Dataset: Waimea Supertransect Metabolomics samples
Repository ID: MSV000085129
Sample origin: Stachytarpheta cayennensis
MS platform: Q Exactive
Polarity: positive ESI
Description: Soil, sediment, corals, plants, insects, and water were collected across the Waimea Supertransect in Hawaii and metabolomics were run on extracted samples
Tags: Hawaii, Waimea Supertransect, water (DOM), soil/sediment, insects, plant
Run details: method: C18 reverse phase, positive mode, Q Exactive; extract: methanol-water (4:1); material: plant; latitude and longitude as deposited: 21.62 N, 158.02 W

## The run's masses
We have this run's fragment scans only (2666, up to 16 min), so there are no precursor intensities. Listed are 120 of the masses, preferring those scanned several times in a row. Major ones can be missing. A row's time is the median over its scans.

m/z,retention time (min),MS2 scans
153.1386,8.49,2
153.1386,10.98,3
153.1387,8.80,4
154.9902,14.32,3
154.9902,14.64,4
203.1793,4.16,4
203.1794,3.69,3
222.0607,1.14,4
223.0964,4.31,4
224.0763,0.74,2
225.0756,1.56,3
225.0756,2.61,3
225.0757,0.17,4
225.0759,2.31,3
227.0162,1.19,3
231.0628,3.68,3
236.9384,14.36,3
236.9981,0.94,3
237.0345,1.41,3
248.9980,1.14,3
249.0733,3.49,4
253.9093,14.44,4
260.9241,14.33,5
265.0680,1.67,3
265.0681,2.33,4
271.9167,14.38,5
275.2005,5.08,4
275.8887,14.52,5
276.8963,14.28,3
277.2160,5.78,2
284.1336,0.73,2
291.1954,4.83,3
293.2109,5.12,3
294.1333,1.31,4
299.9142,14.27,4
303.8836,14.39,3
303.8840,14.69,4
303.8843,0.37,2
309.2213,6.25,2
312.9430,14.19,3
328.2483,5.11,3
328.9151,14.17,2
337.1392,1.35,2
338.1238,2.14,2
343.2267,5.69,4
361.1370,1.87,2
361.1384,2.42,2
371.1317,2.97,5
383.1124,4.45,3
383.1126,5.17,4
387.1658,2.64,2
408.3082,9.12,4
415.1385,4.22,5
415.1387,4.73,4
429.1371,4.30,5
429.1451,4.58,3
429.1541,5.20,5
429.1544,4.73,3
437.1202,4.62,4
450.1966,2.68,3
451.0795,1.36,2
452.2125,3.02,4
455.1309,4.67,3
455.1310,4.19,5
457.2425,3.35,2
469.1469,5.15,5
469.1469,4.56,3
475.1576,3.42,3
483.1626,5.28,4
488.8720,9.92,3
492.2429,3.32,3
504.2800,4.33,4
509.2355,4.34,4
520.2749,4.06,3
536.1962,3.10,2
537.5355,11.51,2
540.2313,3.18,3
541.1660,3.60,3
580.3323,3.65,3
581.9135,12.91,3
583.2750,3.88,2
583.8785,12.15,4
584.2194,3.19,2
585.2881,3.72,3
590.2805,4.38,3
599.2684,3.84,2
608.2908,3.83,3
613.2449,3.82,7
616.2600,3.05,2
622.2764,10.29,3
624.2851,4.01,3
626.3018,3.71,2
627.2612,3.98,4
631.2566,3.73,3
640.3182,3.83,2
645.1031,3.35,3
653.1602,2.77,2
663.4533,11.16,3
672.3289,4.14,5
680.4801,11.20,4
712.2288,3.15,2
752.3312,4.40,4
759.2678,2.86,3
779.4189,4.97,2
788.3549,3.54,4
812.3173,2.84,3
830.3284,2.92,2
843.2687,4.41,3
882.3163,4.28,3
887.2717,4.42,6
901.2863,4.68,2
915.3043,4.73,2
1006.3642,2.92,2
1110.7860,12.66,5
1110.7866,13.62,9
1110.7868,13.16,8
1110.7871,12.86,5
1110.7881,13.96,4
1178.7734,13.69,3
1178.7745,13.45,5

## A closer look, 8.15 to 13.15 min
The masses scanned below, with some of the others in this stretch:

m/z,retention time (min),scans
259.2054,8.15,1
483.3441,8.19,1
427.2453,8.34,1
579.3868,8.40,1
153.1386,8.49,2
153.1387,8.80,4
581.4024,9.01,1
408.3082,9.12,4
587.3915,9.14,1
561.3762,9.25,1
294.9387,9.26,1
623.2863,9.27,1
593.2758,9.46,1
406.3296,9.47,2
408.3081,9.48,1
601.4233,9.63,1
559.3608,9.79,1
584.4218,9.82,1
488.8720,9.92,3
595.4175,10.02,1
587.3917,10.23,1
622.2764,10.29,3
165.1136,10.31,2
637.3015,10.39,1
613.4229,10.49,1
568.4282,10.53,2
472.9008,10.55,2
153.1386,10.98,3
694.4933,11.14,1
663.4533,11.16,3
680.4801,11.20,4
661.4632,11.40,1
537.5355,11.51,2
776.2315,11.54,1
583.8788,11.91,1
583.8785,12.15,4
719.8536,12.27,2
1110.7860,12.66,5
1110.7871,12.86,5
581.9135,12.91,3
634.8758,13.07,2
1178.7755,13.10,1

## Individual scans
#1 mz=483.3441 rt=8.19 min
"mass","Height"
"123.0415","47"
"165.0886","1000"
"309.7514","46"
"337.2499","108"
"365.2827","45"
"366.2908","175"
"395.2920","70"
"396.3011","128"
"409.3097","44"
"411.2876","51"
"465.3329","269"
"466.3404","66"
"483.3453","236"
Ranked ion formulas (unconfirmed): C29H48NaO4+, score 0.58. If right, neutral C29H48O4, [M+Na]+. If C29H48NaO4+: fragment formulas: 411.2876 C25H40NaO3+, 395.2920 C25H40NaO2+, 365.2827 C24H38NaO+, 337.2499 C22H34NaO+, 165.0886 C8H14NaO2+, 123.0415 C5H8NaO2+. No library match.

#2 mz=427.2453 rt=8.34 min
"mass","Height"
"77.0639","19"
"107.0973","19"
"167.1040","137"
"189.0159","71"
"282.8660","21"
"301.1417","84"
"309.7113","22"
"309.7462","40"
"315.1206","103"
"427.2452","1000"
C24H36NaO5+; most likely C24H36O5 as [M+Na]+. No structure assigned.
Peak formulas, by exact mass:
- m/z 167.1040 C8H16NaO2+
- m/z 189.0159 C8H6NaO4+
- m/z 301.1417 C16H22NaO4+
- m/z 315.1206 C16H20NaO5+
- m/z 427.2452 C24H36NaO5+ (precursor)
Ranked candidates for C24H36O5 [M+Na]+:
- 0.07 2-O-octanoyl 1-O-octyl benzene-1,2-dicarboxylate, CCCCCCCCOC(=O)c1ccccc1C(=O)OC(=O)CCCCCCC
- 0.04 CCCCC(CC)COC(=O)c1ccccc1C(=O)OCC(CC)CCC(C)=O (in silico)
- 0.89 something else

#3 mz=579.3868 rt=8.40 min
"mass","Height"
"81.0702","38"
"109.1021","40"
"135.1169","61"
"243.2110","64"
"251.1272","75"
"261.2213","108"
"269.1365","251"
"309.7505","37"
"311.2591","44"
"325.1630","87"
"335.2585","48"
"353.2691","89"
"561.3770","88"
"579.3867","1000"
Precursor loses H2O to 561.3770. Ranked ion formulas (unconfirmed): C31H56NaO8+, score 0.58. If right, neutral C31H56O8, [M+Na]+. If C31H56NaO8+: assigned product ions: 561.3770 C31H54NaO7+, 353.2691 C21H37O4+, 335.2585 C21H35O3+, 325.1630 C15H26NaO6+, 311.2591 C19H35O3+, 269.1365 C12H22NaO5+, 261.2213 C18H29O+, 243.2110 C18H27+, 135.1169 C10H15+, 109.1021 C8H13+, 81.0702 C6H9+. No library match.

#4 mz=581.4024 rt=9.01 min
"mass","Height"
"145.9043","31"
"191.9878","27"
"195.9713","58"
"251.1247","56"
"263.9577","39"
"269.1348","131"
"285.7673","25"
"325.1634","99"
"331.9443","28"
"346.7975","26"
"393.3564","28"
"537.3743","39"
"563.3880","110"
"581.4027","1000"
Ion formula probably C31H58NaO8+. This ion alone may not settle the call.

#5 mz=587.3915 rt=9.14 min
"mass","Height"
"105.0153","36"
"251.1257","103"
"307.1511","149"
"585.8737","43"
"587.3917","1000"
Ion formula probably C33H56NaO7+.
Peak formulas, by exact mass:
- m/z 251.1257 C12H20NaO4+
- m/z 307.1511 C15H24NaO5+
- m/z 587.3917 C33H56NaO7+ (precursor)

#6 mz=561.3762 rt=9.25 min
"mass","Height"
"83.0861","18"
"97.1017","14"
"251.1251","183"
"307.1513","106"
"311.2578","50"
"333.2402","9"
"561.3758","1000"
C31H54NaO7+; most likely C31H54O7 as [M+Na]+. No structure assigned. Class: Glycerolipids.
Peak formulas, by exact mass:
- m/z 83.0861 C6H11+
- m/z 97.1017 C7H13+
- m/z 251.1251 C12H20NaO4+
- m/z 307.1513 C15H24NaO5+
- m/z 311.2578 C19H35O3+
- m/z 333.2402 C19H34NaO3+
- m/z 561.3758 C31H54NaO7+ (precursor)

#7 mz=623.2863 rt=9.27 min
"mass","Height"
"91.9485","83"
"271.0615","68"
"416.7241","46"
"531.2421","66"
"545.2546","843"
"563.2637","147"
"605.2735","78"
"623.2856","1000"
C36H39N4O6+; most likely C36H38N4O6 as [M+H]+. No structure assigned.
Peak formulas, by exact mass:
- m/z 545.2546 C34H33N4O3+ (loss of C2H6O3)
- m/z 623.2856 C36H39N4O6+ (precursor)
Ranked candidates for C36H38N4O6 [M+H]+:
- 0.14 C=Cc1c(C)c2cc3nc(cc4nc(cc5[nH]c(cc1[nH]2)c(C)c5CCC(=O)O)C(CCC(=O)O)=C4C)C(C)=C3C(C)OC(C)=O
- 0.11 C=Cc1c(C)c2cc3nc(cc4nc(cc5[nH]c(cc1[nH]2)c(C)c5C(C)OC(C)=O)C(C)=C4CCC(=O)O)C(CCC(=O)O)=C3C
- 0.09 C=Cc1c(C)c2cc3nc(c(CC(=O)OC)c4nc(cc5[nH]c(cc1[nH]2)c(C)c5CC)C(C)=C4C(=O)OC)C(CCC(=O)O)=C3C
- 0.66 something else

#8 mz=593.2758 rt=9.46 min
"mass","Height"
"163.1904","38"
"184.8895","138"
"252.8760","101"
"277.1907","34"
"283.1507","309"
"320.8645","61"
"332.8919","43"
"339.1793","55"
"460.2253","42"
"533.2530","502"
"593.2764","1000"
Ion formula probably C35H37N4O5+. This ion alone may not settle the call.

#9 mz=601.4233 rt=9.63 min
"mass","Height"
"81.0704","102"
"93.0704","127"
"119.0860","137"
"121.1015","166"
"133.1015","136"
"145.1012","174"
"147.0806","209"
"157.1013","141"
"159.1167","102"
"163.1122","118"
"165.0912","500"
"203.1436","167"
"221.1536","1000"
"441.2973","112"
Ion formula C40H57O4+; adduct and structure open. Class: Prenol lipids.
Peak formulas, by exact mass:
- m/z 81.0704 C6H9+
- m/z 93.0704 C7H9+
- m/z 119.0860 C9H11+
- m/z 121.1015 C9H13+
- m/z 133.1015 C10H13+
- m/z 145.1012 C11H13+
- m/z 147.0806 C10H11O+
- m/z 157.1013 C12H13+
- m/z 159.1167 C12H15+
- m/z 163.1122 C11H15O+
- m/z 165.0912 C10H13O2+
- m/z 203.1436 C14H19O+
- m/z 221.1536 C14H21O2+

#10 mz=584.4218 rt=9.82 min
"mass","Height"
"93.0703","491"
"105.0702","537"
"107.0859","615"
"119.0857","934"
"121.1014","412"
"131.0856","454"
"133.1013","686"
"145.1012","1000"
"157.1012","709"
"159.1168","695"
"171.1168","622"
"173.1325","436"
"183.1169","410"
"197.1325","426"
Low-mass fragments fit 173.1325 C13H17+, 171.1168 C13H15+, 159.1168 C12H15+, 157.1012 C12H13+, 145.1012 C11H13+, 133.1013 C10H13+, 131.0856 C10H11+, 121.1014 C9H13+, 119.0857 C9H11+, 107.0859 C8H11+, 105.0702 C8H9+, 93.0703 C7H9+. Formula: undetermined. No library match.

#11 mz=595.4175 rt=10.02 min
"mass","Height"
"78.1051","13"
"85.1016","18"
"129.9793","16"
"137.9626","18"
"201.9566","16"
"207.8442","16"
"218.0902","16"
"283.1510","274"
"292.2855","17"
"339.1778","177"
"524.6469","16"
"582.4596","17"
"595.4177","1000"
Ion formula probably C32H60NaO8+.

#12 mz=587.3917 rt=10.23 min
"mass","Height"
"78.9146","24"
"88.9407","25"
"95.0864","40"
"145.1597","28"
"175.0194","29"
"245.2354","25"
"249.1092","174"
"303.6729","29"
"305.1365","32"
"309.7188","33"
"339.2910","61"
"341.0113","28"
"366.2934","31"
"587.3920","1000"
Ion formula probably C33H56NaO7+.

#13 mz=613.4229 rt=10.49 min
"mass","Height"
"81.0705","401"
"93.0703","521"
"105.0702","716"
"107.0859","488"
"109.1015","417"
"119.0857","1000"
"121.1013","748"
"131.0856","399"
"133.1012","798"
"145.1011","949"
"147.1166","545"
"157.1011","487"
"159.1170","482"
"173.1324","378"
Ion formula probably C41H57O4+.
Peak formulas, by exact mass:
- m/z 81.0705 C6H9+
- m/z 93.0703 C7H9+
- m/z 105.0702 C8H9+
- m/z 107.0859 C8H11+
- m/z 109.1015 C8H13+
- m/z 119.0857 C9H11+
- m/z 121.1013 C9H13+
- m/z 131.0856 C10H11+
- m/z 133.1012 C10H13+
- m/z 145.1011 C11H13+
- m/z 147.1166 C11H15+
- m/z 157.1011 C12H13+
- m/z 159.1170 C12H15+
- m/z 173.1324 C13H17+

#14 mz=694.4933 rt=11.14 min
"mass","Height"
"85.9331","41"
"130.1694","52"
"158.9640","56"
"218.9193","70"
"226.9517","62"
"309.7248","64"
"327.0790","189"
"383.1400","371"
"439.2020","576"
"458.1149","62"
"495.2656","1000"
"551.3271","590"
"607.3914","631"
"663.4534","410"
Precursor loses CH5N to 663.4534. Ranked ion formulas (unconfirmed): C36H74NO7P2+, score 0.63. If right, neutral C36H73NO7P2, [M+H]+. If C36H74NO7P2+: assigned ions: 663.4534 C35H69O7P2+, 607.3914 C31H61O7P2+, 551.3271 C27H53O7P2+, 495.2656 C23H45O7P2+, 439.2020 C19H37O7P2+, 383.1400 C15H29O7P2+, 226.9517 C4H5O7P2+. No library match.

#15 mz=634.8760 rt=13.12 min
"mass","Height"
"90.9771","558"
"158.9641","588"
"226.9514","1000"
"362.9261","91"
Likely salt cluster ion.

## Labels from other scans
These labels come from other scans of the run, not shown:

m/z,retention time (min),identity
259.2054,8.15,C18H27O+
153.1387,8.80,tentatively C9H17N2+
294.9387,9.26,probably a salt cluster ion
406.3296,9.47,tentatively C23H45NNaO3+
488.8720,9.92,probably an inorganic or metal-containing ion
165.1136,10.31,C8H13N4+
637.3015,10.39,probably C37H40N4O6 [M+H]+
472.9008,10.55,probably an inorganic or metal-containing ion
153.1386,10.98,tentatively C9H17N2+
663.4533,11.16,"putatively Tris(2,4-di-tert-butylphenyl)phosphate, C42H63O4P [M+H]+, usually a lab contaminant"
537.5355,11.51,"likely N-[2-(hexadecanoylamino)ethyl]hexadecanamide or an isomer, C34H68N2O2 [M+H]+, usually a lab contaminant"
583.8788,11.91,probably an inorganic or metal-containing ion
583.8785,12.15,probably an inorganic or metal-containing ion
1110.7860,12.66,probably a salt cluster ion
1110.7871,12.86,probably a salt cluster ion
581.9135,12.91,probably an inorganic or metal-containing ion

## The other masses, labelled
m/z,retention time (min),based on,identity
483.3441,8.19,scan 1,unassigned
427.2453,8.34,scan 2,probably C24H36O5 [M+Na]+
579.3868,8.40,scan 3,unassigned
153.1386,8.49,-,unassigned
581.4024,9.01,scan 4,tentatively C31H58NaO8+
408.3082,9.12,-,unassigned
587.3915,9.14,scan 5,tentatively C33H56NaO7+
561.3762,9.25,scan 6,probably C31H54O7 [M+Na]+
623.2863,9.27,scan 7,probably C36H38N4O6 [M+H]+
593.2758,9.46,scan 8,tentatively C35H37N4O5+
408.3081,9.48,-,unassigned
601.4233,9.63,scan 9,C40H57O4+
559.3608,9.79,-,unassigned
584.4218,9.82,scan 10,unassigned
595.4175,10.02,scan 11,tentatively C32H60NaO8+
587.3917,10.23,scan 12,tentatively C33H56NaO7+
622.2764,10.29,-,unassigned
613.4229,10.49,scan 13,tentatively C41H57O4+
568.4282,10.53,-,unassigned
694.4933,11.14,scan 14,unassigned
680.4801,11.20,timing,"probably [M+NH4]+ of the molecule that gives 663.4533 (putatively Tris(2,4-di-tert-butylphenyl)phosphate), usually a lab contaminant"
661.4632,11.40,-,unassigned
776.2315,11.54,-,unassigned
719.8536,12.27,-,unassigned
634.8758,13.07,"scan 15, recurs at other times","probably a salt cluster ion (perhaps background, or a peak's tail)"
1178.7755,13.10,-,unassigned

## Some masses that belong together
- At 11.16 min, 2 masses probably come from one molecule, putatively Tris(2,4-di-tert-butylphenyl)phosphate (C42H63O4P), usually a lab contaminant: 663.4533 [M+H]+ and 680.4801 [M+NH4]+.